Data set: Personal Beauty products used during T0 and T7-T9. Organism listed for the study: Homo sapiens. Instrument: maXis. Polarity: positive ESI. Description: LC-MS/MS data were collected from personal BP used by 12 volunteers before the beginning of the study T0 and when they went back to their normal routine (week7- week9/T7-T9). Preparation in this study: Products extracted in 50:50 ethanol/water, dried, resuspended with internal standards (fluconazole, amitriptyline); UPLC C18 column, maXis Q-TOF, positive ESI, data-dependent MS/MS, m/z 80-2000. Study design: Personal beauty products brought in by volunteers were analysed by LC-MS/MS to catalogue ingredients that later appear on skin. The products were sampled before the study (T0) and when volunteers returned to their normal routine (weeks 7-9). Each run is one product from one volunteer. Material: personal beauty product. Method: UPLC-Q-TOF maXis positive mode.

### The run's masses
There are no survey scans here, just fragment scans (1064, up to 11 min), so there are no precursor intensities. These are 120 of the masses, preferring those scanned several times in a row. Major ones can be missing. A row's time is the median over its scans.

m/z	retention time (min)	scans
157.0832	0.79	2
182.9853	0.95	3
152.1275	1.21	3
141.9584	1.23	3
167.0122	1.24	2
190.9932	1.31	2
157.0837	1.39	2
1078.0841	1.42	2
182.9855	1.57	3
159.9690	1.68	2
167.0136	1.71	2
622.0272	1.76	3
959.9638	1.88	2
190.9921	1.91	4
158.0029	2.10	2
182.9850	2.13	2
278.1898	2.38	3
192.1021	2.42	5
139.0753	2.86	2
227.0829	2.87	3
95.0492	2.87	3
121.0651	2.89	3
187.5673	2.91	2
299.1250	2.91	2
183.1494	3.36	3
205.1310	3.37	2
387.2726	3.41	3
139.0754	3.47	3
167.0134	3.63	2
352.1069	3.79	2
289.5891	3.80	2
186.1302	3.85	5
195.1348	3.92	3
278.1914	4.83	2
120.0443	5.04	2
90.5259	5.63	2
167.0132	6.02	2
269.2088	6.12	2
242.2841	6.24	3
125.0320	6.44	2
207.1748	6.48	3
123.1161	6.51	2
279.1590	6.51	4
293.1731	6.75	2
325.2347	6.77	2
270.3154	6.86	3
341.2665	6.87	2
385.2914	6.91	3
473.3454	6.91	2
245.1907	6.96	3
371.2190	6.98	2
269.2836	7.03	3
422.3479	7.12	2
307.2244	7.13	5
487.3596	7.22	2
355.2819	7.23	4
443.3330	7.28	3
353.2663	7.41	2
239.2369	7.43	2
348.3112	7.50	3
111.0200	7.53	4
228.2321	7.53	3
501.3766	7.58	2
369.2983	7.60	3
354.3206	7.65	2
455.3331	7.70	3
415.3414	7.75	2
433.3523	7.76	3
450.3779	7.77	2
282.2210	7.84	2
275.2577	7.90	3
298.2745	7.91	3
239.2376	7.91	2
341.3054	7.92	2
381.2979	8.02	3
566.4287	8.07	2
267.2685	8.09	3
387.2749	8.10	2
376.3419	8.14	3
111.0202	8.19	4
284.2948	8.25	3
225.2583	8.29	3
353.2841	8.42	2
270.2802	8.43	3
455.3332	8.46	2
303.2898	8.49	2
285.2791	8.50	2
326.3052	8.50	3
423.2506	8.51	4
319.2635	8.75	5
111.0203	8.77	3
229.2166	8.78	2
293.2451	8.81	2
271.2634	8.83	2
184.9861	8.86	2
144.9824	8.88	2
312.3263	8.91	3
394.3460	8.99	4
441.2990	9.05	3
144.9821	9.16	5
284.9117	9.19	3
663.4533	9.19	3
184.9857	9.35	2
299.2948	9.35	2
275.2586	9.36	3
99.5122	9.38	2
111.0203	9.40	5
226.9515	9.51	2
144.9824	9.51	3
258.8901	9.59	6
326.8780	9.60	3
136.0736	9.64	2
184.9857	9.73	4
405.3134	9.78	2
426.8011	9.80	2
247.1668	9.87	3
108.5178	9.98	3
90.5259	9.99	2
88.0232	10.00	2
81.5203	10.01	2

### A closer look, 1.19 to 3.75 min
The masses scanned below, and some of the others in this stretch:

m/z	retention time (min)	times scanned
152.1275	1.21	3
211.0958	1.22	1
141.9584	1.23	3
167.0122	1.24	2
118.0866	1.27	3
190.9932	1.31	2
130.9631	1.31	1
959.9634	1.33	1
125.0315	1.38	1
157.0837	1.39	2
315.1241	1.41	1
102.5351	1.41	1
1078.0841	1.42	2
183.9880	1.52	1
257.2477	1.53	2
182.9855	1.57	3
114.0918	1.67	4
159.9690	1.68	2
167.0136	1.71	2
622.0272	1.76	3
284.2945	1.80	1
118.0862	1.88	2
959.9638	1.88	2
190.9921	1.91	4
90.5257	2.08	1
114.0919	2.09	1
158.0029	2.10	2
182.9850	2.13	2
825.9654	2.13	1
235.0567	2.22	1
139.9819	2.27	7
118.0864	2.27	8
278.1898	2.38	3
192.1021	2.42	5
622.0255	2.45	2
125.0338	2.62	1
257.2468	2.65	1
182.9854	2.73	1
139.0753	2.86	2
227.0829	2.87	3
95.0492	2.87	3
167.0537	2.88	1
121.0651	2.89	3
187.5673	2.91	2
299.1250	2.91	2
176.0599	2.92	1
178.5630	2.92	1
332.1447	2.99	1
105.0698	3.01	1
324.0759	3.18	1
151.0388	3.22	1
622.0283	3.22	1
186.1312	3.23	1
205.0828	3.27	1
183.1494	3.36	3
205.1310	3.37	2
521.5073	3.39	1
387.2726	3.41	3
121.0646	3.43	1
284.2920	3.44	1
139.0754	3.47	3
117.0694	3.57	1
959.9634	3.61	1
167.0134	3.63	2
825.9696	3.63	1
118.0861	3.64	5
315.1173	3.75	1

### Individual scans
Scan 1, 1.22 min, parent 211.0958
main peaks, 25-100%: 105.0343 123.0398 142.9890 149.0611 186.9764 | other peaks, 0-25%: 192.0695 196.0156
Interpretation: Tentative composition C11H15O4+. The call may need more than this one scan.

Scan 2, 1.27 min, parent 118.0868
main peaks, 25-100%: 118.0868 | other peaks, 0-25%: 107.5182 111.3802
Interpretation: Tentative composition C5H12NO2+. This scan alone may not settle the call.

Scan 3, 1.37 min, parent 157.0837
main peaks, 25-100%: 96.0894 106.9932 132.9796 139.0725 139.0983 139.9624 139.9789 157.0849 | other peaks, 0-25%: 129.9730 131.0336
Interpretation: Tentative composition C6H14NaO3+. This ion alone may not settle the call. Much of the strong signal is not assigned to this ion.

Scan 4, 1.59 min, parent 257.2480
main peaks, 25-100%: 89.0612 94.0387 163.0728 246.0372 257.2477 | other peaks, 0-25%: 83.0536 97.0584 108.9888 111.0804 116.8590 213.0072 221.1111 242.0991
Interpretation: Ion formula C16H33O2+; adduct and structure open. This scan alone may not settle the call. Much of the strong signal is not assigned to this ion.

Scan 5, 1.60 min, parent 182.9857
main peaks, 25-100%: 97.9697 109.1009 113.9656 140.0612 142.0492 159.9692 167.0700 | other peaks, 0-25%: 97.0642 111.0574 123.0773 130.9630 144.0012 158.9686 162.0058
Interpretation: Likely inorganic or metal-containing ion. This scan alone may not settle the call. Estimated probability 0.78.

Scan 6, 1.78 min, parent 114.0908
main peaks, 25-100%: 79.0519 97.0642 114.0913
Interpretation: Ion formula C6H12NO+; adduct and structure open. This scan alone may not settle the call.

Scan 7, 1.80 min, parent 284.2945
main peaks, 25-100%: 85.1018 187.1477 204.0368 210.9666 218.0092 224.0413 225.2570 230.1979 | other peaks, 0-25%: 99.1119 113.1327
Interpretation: Ion formula C18H38NO+; adduct and structure open. Much of the strong signal is not assigned to this ion.

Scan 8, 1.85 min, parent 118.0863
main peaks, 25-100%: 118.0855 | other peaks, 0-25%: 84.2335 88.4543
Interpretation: Tentative composition C5H12NO2+. This scan alone may not settle the call.

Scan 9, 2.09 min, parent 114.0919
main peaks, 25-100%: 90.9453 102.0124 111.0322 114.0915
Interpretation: Tentative composition C6H12NO+. Much of the strong signal is not assigned to this ion.

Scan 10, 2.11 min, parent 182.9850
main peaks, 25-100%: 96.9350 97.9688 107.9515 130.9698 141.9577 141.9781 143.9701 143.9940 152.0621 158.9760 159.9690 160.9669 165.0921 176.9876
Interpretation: Likely inorganic or metal-containing ion. This scan alone may not settle the call. Estimated probability 0.78.

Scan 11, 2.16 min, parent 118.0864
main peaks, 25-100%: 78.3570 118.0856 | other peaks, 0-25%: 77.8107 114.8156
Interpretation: Ion formula C5H12NO2+; adduct and structure open. This scan alone may not settle the call.

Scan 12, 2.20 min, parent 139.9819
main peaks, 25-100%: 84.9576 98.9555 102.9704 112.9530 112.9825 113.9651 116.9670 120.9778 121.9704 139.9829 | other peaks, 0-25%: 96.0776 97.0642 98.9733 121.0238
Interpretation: Likely inorganic or metal-containing ion. This scan alone may not settle the call. Estimated probability 0.72.

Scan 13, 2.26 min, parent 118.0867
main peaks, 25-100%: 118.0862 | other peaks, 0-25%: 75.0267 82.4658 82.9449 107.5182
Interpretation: Tentative composition C5H12NO2+. This scan alone may not settle the call.

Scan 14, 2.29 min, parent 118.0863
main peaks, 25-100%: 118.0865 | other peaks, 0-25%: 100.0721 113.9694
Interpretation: Ion formula C5H12NO2+; adduct and structure open. This scan alone may not settle the call.

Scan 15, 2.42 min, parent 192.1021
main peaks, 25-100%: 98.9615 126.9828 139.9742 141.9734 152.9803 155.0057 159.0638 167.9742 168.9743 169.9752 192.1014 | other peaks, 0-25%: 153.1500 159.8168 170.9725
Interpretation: Tentative composition C11H14NO2+. Much of the strong signal is not assigned to this ion.

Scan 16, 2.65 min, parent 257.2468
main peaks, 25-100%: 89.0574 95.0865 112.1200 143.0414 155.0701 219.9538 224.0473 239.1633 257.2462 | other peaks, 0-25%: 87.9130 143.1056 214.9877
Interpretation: Tentative composition C16H33O2+. This scan alone may not settle the call. Much of the strong signal is not assigned to this ion.

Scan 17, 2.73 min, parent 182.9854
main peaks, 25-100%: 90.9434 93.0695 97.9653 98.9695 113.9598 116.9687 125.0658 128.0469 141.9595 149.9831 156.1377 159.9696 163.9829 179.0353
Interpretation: Likely inorganic or metal-containing ion. This scan alone may not settle the call. Estimated probability 0.77.

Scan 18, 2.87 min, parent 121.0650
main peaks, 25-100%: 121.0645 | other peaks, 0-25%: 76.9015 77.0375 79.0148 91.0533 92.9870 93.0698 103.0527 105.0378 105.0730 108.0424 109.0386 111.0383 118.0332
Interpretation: Ion formula C8H9O+; adduct and structure open. Estimated probability 1.00.
Annotated peaks:
- m/z 121.0645 precursor
- m/z 103.0527 C8H7+
- m/z 93.0698 C7H9+
- m/z 91.0533 C7H7+
- m/z 77.0375 C6H5+

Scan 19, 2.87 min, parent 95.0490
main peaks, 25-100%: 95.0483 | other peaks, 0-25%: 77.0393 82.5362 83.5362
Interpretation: Tentative composition C6H7O+. May be an in-source fragment.

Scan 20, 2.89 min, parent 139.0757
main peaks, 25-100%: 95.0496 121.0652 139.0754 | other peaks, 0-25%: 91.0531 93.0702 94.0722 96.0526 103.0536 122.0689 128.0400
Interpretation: Ion C8H11O2+, likely [M+H]+ of C8H10O2; structure open. This scan alone may not settle the call. Estimated probability 0.80.
Annotated peaks:
- m/z 139.0754 precursor
- m/z 121.0652 C8H9O+
- m/z 95.0496 C6H7O+
- m/z 93.0702 C7H9+
Candidates for C8H10O2 [M+H]+, with the chance of each:
- Anisyl alcohol, COc1ccc(CO)cc1, p=0.10
- something else, p=0.90

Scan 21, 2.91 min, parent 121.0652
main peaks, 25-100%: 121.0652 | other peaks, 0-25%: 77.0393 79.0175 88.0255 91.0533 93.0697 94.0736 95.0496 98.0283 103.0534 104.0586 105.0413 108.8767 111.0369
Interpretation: Appears at about the same time as scan 20, and together they fit one molecule, C8H10O2, as [M+H]+ there and [M+H-H2O]+ here. So this ion is probably C8H9O+.
Annotated peaks:
- m/z 121.0652 precursor
- m/z 103.0534 C8H7+
- m/z 95.0496 C6H7O+
- m/z 93.0697 C7H9+
- m/z 91.0533 C7H7+
- m/z 79.0175 C5H3O+
- m/z 77.0393 C6H5+

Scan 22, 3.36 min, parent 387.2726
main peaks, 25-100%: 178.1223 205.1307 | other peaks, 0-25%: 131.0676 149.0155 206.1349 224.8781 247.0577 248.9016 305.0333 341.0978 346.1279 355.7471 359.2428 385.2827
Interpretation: Ion formula C20H36N4NaO2+; adduct and structure open. This scan alone may not settle the call. Estimated probability 0.96.
Annotated peaks:
- m/z 359.2428 C18H32N4NaO2+
- m/z 205.1307 C10H18N2NaO+
- m/z 178.1223 C11H16NO+

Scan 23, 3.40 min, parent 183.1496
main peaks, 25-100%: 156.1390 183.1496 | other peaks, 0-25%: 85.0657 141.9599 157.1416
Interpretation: Ion C10H19N2O+, likely [M+H]+ of C10H18N2O; structure open. This scan alone may not settle the call. Estimated probability 0.91.
Annotated peaks:
- m/z 183.1496 precursor
- m/z 156.1390 C9H18NO+

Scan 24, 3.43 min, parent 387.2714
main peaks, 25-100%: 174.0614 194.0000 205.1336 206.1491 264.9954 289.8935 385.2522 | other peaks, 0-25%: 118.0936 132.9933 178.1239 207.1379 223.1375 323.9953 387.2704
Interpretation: Elutes with scan 23, and the two masses fit one molecule, C10H18N2O, as [M+H]+ there and [2M+Na]+ here. So this ion is probably C20H36N4NaO2+.

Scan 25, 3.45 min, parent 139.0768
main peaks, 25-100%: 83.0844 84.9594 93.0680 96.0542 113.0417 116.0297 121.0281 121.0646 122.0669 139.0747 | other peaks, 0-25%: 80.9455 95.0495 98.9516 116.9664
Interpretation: Ion formula C8H11O2+; adduct and structure open. This scan alone may not settle the call. Much of the strong signal is not assigned to this ion.

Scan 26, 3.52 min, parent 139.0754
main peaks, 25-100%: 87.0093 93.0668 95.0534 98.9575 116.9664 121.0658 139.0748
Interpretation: Ion formula C8H11O2+; adduct and structure open. This scan alone may not settle the call.

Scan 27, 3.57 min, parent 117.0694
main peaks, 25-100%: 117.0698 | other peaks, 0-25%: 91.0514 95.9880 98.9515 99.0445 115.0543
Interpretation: Tentative composition C9H9+.

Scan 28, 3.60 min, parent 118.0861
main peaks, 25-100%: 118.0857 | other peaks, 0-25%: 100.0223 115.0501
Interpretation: Ion formula C5H12NO2+; adduct and structure open. This scan alone may not settle the call.

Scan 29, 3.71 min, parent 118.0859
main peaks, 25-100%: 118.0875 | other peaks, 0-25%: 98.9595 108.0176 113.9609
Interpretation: Tentative composition C5H12NO2+.

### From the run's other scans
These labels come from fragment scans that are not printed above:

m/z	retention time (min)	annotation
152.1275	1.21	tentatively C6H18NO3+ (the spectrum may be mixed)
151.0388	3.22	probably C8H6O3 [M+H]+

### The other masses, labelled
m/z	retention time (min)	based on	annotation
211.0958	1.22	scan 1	tentatively C11H15O4+
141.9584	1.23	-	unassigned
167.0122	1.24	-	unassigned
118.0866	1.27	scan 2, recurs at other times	tentatively C5H12NO2+ (perhaps background, or a peak's tail)
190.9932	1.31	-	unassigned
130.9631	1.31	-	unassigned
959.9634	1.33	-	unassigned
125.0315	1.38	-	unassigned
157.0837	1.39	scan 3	tentatively C6H14NaO3+ (the spectrum may be mixed)
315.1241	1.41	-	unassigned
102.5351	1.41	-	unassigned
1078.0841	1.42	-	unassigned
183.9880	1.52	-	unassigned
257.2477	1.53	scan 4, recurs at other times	probably C16H33O2+ (the spectrum may be mixed) (perhaps background, or a peak's tail)
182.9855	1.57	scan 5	probably an inorganic or metal-containing ion
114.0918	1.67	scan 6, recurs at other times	probably C6H12NO+ (perhaps background, or a peak's tail)
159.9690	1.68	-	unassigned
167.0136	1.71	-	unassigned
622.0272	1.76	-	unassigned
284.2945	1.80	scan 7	probably C18H38NO+ (the spectrum may be mixed)
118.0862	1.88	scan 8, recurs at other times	tentatively C5H12NO2+ (perhaps background, or a peak's tail)
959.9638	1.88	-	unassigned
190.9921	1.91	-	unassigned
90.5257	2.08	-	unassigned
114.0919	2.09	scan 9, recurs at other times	tentatively C6H12NO+ (the spectrum may be mixed) (perhaps background, or a peak's tail)
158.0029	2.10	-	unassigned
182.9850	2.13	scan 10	probably an inorganic or metal-containing ion
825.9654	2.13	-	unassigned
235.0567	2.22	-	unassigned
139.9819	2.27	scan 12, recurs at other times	probably an inorganic or metal-containing ion (perhaps background, or a peak's tail)
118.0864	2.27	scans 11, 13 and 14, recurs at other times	probably C5H12NO2+ (perhaps background, or a peak's tail)
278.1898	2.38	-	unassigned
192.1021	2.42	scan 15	tentatively C11H14NO2+ (the spectrum may be mixed)
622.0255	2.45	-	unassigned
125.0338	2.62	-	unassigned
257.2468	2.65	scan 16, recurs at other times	tentatively C16H33O2+ (the spectrum may be mixed) (perhaps background, or a peak's tail)
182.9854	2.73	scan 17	probably an inorganic or metal-containing ion
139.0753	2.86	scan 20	probably C8H10O2 [M+H]+
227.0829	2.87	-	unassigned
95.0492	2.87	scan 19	tentatively C6H7O+
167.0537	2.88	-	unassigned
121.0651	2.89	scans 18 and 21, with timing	probably [M+H-H2O]+ of the molecule that gives 139.0753 (C8H10O2)
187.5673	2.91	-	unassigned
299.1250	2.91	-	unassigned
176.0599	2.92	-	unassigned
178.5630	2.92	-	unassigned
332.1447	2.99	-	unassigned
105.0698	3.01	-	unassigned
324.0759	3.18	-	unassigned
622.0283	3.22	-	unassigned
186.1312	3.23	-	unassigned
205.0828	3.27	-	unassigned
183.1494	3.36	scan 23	probably C10H18N2O [M+H]+
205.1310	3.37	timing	probably [M+Na]+ of the molecule that gives 183.1494 (C10H18N2O)
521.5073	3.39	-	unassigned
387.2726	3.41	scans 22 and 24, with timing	probably [2M+Na]+ of the molecule that gives 183.1494 (C10H18N2O)
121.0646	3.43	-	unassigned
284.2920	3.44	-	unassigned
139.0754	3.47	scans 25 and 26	probably C8H11O2+ (the spectrum may be mixed)
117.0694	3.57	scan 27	tentatively C9H9+
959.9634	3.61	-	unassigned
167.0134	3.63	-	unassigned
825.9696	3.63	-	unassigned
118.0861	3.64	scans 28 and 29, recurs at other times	probably C5H12NO2+ (perhaps background, or a peak's tail)
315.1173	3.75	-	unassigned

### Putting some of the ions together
- At 2.86 min, 2 masses probably come from one molecule, C8H10O2: 139.0753 [M+H]+ and 121.0651 [M+H-H2O]+.
- At 3.36 min, 3 masses probably come from one molecule, C10H18N2O: 183.1494 [M+H]+, 205.1310 [M+Na]+ and 387.2726 [2M+Na]+.